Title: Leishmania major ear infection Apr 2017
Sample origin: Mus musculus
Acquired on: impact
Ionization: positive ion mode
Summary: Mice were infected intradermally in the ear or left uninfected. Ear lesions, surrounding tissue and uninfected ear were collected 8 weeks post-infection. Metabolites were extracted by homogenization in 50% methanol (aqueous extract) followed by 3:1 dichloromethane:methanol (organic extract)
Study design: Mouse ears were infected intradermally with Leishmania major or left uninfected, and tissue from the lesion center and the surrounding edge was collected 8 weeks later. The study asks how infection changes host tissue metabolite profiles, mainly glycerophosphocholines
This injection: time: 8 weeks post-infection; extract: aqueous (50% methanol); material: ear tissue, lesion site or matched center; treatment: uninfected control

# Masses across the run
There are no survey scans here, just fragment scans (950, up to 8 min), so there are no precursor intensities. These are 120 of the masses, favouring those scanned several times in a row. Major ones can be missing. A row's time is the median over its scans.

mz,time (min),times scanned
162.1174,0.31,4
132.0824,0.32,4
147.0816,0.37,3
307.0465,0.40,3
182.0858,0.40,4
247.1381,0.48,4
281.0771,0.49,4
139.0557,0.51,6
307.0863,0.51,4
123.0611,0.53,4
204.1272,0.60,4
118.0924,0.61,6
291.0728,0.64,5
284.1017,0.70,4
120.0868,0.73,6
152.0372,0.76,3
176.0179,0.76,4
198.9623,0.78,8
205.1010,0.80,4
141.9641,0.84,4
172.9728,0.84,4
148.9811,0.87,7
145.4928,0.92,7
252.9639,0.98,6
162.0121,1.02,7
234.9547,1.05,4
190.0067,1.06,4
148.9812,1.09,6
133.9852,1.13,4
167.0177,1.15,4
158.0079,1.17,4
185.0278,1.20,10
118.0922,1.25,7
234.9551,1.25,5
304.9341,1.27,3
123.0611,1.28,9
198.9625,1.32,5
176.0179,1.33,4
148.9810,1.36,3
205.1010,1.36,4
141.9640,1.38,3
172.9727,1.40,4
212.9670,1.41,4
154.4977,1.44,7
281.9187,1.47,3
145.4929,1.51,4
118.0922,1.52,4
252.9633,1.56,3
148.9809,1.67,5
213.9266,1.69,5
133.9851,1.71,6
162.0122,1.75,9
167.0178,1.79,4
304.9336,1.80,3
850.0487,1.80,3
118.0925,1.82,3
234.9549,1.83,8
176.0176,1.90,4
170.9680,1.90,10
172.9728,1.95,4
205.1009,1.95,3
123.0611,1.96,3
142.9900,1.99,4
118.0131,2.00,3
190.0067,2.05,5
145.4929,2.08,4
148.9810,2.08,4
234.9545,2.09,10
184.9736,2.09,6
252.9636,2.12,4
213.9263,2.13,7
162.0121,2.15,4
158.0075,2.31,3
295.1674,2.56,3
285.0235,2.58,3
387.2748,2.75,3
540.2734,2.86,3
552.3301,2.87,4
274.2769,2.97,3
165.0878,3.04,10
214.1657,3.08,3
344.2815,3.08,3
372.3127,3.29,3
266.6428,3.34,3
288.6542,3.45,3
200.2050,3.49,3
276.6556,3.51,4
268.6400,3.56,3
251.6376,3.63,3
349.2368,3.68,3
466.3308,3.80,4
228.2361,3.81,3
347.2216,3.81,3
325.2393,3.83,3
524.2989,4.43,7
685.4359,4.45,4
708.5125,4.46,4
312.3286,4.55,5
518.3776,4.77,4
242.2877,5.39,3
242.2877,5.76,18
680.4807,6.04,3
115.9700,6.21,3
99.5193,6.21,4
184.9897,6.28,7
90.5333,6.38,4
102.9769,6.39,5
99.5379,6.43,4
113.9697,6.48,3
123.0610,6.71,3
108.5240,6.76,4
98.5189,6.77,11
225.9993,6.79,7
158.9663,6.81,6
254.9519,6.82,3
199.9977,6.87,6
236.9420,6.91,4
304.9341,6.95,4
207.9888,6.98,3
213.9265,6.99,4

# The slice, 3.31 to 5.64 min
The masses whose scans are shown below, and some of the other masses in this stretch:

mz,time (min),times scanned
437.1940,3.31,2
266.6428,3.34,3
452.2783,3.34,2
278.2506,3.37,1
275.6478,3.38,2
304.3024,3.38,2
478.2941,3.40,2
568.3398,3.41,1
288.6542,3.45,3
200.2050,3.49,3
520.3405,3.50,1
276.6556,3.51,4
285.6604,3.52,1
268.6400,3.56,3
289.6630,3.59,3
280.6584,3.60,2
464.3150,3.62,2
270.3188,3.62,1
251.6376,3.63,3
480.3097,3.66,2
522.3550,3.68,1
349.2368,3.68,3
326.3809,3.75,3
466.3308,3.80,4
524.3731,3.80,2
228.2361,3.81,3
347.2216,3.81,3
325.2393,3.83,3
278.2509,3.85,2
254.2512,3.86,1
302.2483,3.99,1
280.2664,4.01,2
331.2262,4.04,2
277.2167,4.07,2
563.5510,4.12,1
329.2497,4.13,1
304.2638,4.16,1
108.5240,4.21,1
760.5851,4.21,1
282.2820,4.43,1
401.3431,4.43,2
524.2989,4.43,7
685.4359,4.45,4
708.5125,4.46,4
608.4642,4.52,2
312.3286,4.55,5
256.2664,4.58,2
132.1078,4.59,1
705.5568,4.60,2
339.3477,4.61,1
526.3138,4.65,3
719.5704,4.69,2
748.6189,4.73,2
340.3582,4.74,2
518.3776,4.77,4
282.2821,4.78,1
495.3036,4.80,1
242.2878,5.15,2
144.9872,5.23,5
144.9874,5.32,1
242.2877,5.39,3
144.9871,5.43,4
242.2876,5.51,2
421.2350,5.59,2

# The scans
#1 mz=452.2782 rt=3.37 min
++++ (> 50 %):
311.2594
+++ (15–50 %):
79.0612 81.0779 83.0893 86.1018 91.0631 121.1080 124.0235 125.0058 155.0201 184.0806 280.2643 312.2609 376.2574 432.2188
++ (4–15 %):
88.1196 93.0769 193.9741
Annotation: LPE 16:1, C21H42NO7P, [M+H]+; lysophosphatidylethanolamine by its class-specific fragments.
Fragment ions:
- 280.2643 C18H34NO+
- 311.2594 C19H35O3+

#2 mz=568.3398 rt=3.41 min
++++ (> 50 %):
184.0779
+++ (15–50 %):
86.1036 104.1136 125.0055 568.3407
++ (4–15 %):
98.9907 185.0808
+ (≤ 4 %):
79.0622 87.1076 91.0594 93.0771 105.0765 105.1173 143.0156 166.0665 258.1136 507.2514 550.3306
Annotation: [M+H]+ of LPC 22:6, C30H50NO7P; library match, given at the level the spectrum supports. Class: lysophosphatidylcholine.
Fragment ions:
- 166.0665 C12H8N+
- 184.0779 C12H10NO+
- 550.3306 C30H49NO6P+
- 568.3407 C30H51NO7P+ precursor

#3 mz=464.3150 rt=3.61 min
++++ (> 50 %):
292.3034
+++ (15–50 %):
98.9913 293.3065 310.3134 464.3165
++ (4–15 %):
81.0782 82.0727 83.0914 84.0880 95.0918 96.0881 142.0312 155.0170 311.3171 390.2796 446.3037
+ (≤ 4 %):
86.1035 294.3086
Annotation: Probably LPE O-18:2, C23H46NO6P, as [M+H]+. (p = 0.79).
Fragment ions:
- 292.3034 C20H38N+
- 310.3134 C20H40NO+
- 390.2796 C20H41NO4P+
- 446.3037 C23H45NO5P+
- 464.3165 C23H47NO6P+ precursor

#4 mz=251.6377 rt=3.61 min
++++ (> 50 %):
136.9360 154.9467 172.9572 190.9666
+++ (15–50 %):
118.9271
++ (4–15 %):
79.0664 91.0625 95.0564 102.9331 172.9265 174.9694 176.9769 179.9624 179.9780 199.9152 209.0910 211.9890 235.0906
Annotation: Likely inorganic or metal-containing ion. (p = 0.80)

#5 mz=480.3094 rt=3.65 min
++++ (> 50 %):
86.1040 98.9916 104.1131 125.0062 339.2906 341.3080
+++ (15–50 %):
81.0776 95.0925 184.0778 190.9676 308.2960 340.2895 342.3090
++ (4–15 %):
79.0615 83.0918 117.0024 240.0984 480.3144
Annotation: The ion is C23H47NO7P+. Much of the strong signal is not assigned to this ion.

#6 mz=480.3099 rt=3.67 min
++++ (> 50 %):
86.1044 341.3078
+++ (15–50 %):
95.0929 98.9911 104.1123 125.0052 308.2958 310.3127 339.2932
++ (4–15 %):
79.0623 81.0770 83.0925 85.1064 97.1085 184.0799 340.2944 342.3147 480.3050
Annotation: LPE 18:1, C23H46NO7P, [M+H]+; lysophosphatidylethanolamine by its class-specific fragments. The chain is known only by its carbons and double bonds.
Fragment ions:
- 308.2958 C20H38NO+
- 310.3127 C20H40NO+
- 339.2932 C21H39O3+
- 341.3078 C21H41O3+

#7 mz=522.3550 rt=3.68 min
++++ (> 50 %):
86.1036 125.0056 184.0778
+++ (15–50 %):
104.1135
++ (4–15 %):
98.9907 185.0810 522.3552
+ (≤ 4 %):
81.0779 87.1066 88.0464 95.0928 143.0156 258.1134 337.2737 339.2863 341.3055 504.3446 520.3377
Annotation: The ion is C26H53NO7P+. A better scan would help confirm this. Much of the strong signal is not assigned to this ion.

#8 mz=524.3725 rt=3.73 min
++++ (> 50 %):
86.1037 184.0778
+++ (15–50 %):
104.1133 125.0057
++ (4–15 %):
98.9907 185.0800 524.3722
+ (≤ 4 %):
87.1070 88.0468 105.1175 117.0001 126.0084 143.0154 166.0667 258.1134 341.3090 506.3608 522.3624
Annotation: The ion is C26H55NO7P+. A better scan would help confirm this. Much of the strong signal is not assigned to this ion.

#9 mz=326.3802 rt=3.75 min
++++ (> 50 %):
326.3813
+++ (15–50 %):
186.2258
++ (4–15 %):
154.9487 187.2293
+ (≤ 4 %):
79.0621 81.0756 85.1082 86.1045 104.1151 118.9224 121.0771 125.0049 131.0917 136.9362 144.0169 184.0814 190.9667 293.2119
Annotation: The ion is C22H48N+. A better scan would help confirm this.

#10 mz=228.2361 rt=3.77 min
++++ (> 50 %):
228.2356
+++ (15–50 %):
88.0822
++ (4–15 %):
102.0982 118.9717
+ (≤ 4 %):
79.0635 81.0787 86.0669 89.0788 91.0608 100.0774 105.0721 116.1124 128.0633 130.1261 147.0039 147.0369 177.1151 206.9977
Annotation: Not annotated.

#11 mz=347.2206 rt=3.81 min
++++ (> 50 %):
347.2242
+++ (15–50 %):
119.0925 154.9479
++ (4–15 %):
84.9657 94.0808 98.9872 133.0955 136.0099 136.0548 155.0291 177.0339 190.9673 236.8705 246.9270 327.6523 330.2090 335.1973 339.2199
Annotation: Best ion formula, uncertain: C21H31O4+. A better scan would help confirm this.

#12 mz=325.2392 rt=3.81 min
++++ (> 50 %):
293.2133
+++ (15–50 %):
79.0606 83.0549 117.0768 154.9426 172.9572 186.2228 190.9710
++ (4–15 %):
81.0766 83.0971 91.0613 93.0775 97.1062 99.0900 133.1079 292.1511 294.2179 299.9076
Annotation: Best ion formula, uncertain: C19H33O4+. This spectrum alone may not be enough to confirm it. Much of the strong signal is not assigned to this ion.

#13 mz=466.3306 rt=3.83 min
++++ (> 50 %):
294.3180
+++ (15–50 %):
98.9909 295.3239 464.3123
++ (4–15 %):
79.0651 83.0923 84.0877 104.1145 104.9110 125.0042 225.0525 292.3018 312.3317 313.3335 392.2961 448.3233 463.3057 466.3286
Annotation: The ion is C23H49NO6P+. (p = 0.96). Likely class: Glycerophospholipids.
Fragment ions:
- 225.0525 C7H14O6P+
- 292.3018 C20H38N+
- 294.3180 C20H40N+
- 392.2961 C20H43NO4P+
- 448.3233 C23H47NO5P+
- 466.3286 C23H49NO6P+ precursor

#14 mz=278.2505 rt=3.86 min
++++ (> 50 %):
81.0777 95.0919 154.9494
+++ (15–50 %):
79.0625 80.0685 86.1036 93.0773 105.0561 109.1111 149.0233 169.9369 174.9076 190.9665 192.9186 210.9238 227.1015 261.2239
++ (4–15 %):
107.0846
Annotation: Best ion formula, uncertain: C18H32NO+. A better scan would help confirm this. Much of the strong signal is not assigned to this ion.

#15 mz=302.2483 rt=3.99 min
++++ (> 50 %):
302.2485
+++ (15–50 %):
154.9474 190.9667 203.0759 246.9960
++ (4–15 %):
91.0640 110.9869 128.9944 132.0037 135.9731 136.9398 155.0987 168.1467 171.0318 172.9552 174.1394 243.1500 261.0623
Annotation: Best ion formula, uncertain: C20H32NO+. Much of the strong signal is not assigned to this ion.

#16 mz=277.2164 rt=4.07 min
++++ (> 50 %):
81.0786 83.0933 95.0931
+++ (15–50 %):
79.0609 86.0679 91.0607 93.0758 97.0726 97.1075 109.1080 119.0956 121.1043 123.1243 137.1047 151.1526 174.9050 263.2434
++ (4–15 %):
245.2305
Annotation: Best ion formula, uncertain: C18H29O2+. This spectrum alone may not be enough to confirm it. Much of the strong signal is not assigned to this ion.

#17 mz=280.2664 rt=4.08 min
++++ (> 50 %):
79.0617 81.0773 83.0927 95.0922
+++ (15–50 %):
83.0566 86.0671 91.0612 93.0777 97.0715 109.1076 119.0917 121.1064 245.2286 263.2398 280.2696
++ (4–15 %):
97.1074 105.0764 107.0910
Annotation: Precursor loses NH3 to 263.2398.

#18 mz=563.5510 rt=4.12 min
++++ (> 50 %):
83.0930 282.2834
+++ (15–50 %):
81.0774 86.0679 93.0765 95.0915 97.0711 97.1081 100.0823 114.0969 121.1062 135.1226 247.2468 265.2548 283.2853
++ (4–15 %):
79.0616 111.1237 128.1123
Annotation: The ion is C36H71N2O2+. Much of the strong signal is not assigned to this ion.

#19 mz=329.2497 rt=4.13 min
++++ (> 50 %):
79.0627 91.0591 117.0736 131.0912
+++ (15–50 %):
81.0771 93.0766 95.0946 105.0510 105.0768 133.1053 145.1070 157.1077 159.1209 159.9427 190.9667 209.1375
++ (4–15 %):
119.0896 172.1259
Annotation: No annotation.

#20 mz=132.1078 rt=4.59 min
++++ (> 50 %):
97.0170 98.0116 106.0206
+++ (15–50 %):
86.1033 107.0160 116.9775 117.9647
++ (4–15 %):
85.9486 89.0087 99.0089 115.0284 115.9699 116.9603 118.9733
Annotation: Precursor loses CH2O2 to 86.1033.

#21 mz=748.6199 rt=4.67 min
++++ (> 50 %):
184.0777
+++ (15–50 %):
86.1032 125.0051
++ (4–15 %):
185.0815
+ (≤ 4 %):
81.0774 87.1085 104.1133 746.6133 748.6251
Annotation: Lipid PC O-34:0 (C42H86NO7P, [M+H]+); chains and positions are not fixed. (p = 0.94).
Fragment ions:
- 184.0777 C12H10NO+
- 748.6251 C42H87NO7P+ precursor

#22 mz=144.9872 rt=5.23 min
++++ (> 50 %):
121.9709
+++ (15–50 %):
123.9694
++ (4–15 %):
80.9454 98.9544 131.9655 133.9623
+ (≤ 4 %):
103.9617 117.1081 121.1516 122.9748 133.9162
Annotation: Likely inorganic or metal-containing ion. (p = 0.80)

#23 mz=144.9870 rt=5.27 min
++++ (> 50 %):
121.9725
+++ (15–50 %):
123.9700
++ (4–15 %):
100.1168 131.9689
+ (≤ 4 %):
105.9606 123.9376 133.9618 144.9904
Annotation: Likely inorganic or metal-containing ion. (p = 0.80)

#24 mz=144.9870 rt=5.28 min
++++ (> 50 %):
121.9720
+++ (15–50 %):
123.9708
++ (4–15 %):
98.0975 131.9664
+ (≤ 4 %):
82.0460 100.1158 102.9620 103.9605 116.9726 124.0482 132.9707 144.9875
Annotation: Likely inorganic or metal-containing ion. (p = 0.80)

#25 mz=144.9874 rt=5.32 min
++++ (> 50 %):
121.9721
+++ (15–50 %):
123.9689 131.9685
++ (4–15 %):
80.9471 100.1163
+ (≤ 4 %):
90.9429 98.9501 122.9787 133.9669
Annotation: Likely inorganic or metal-containing ion. (p = 0.80)

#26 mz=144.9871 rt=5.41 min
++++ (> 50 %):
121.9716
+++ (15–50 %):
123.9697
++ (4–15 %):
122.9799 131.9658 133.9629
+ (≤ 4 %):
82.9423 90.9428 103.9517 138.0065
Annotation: Likely inorganic or metal-containing ion. (p = 0.80)

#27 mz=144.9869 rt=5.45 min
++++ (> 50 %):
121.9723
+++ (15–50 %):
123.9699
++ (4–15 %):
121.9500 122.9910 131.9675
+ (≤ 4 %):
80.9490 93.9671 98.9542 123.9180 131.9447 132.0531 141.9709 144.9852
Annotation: Likely inorganic or metal-containing ion. (p = 0.80)

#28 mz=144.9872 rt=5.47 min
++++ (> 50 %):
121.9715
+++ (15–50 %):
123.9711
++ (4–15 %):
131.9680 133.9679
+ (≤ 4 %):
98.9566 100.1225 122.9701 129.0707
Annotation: Likely inorganic or metal-containing ion. (p = 0.80)

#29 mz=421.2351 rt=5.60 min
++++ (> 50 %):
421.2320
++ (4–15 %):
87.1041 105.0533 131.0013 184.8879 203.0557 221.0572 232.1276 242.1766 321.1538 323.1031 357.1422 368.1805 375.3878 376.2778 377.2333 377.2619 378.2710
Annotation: Best ion formula, uncertain: C18H39NaO7P+. A better scan would help confirm this.

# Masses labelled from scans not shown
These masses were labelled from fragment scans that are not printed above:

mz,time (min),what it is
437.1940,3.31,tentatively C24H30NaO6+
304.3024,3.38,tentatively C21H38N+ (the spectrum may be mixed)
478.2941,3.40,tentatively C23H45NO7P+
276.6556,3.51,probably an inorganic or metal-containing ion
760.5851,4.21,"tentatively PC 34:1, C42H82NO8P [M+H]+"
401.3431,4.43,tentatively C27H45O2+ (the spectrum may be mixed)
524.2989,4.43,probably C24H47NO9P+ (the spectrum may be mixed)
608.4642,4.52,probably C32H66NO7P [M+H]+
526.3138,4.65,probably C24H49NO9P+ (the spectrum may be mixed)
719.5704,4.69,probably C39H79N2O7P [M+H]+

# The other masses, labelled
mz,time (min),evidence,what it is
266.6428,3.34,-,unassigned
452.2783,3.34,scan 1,"LPE 16:1, C21H42NO7P [M+H]+"
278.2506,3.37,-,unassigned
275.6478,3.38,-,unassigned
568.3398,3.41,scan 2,"putatively LPC 22:6, C30H50NO7P [M+H]+"
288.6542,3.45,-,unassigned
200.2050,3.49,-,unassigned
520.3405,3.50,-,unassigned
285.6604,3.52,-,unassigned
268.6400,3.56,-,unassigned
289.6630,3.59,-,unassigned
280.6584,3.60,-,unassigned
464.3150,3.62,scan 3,"likely LPE O-18:2, C23H46NO6P [M+H]+"
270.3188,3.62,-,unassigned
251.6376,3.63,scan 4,probably an inorganic or metal-containing ion
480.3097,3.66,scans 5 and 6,"LPE 18:1, C23H46NO7P [M+H]+"
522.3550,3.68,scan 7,probably C26H53NO7P+ (the spectrum may be mixed)
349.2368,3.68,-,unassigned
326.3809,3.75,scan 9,probably C22H48N+
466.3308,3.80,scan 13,C23H49NO6P+
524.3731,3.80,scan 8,probably C26H55NO7P+ (the spectrum may be mixed)
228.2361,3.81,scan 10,unassigned
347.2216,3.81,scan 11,tentatively C21H31O4+
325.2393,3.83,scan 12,tentatively C19H33O4+ (the spectrum may be mixed)
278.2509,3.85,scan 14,tentatively C18H32NO+ (the spectrum may be mixed)
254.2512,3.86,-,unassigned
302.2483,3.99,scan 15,tentatively C20H32NO+ (the spectrum may be mixed)
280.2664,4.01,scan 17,unassigned
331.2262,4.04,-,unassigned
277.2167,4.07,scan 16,tentatively C18H29O2+ (the spectrum may be mixed)
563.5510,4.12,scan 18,probably C36H71N2O2+ (the spectrum may be mixed)
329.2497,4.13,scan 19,unassigned
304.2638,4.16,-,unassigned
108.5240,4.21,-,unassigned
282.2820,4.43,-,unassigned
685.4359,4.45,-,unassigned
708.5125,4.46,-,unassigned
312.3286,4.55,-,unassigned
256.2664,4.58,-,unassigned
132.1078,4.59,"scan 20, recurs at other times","unassigned (perhaps background, or a peak's tail)"
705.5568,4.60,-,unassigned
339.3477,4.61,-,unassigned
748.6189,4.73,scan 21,"PC O-34:0, C42H86NO7P [M+H]+"
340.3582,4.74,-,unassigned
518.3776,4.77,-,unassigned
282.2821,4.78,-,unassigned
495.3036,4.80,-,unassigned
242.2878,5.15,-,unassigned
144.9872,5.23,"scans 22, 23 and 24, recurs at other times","probably an inorganic or metal-containing ion (perhaps background, or a peak's tail)"
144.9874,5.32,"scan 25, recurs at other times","probably an inorganic or metal-containing ion (perhaps background, or a peak's tail)"
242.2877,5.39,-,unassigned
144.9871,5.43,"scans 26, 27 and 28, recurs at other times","probably an inorganic or metal-containing ion (perhaps background, or a peak's tail)"
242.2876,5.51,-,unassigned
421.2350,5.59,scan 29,tentatively C18H39NaO7P+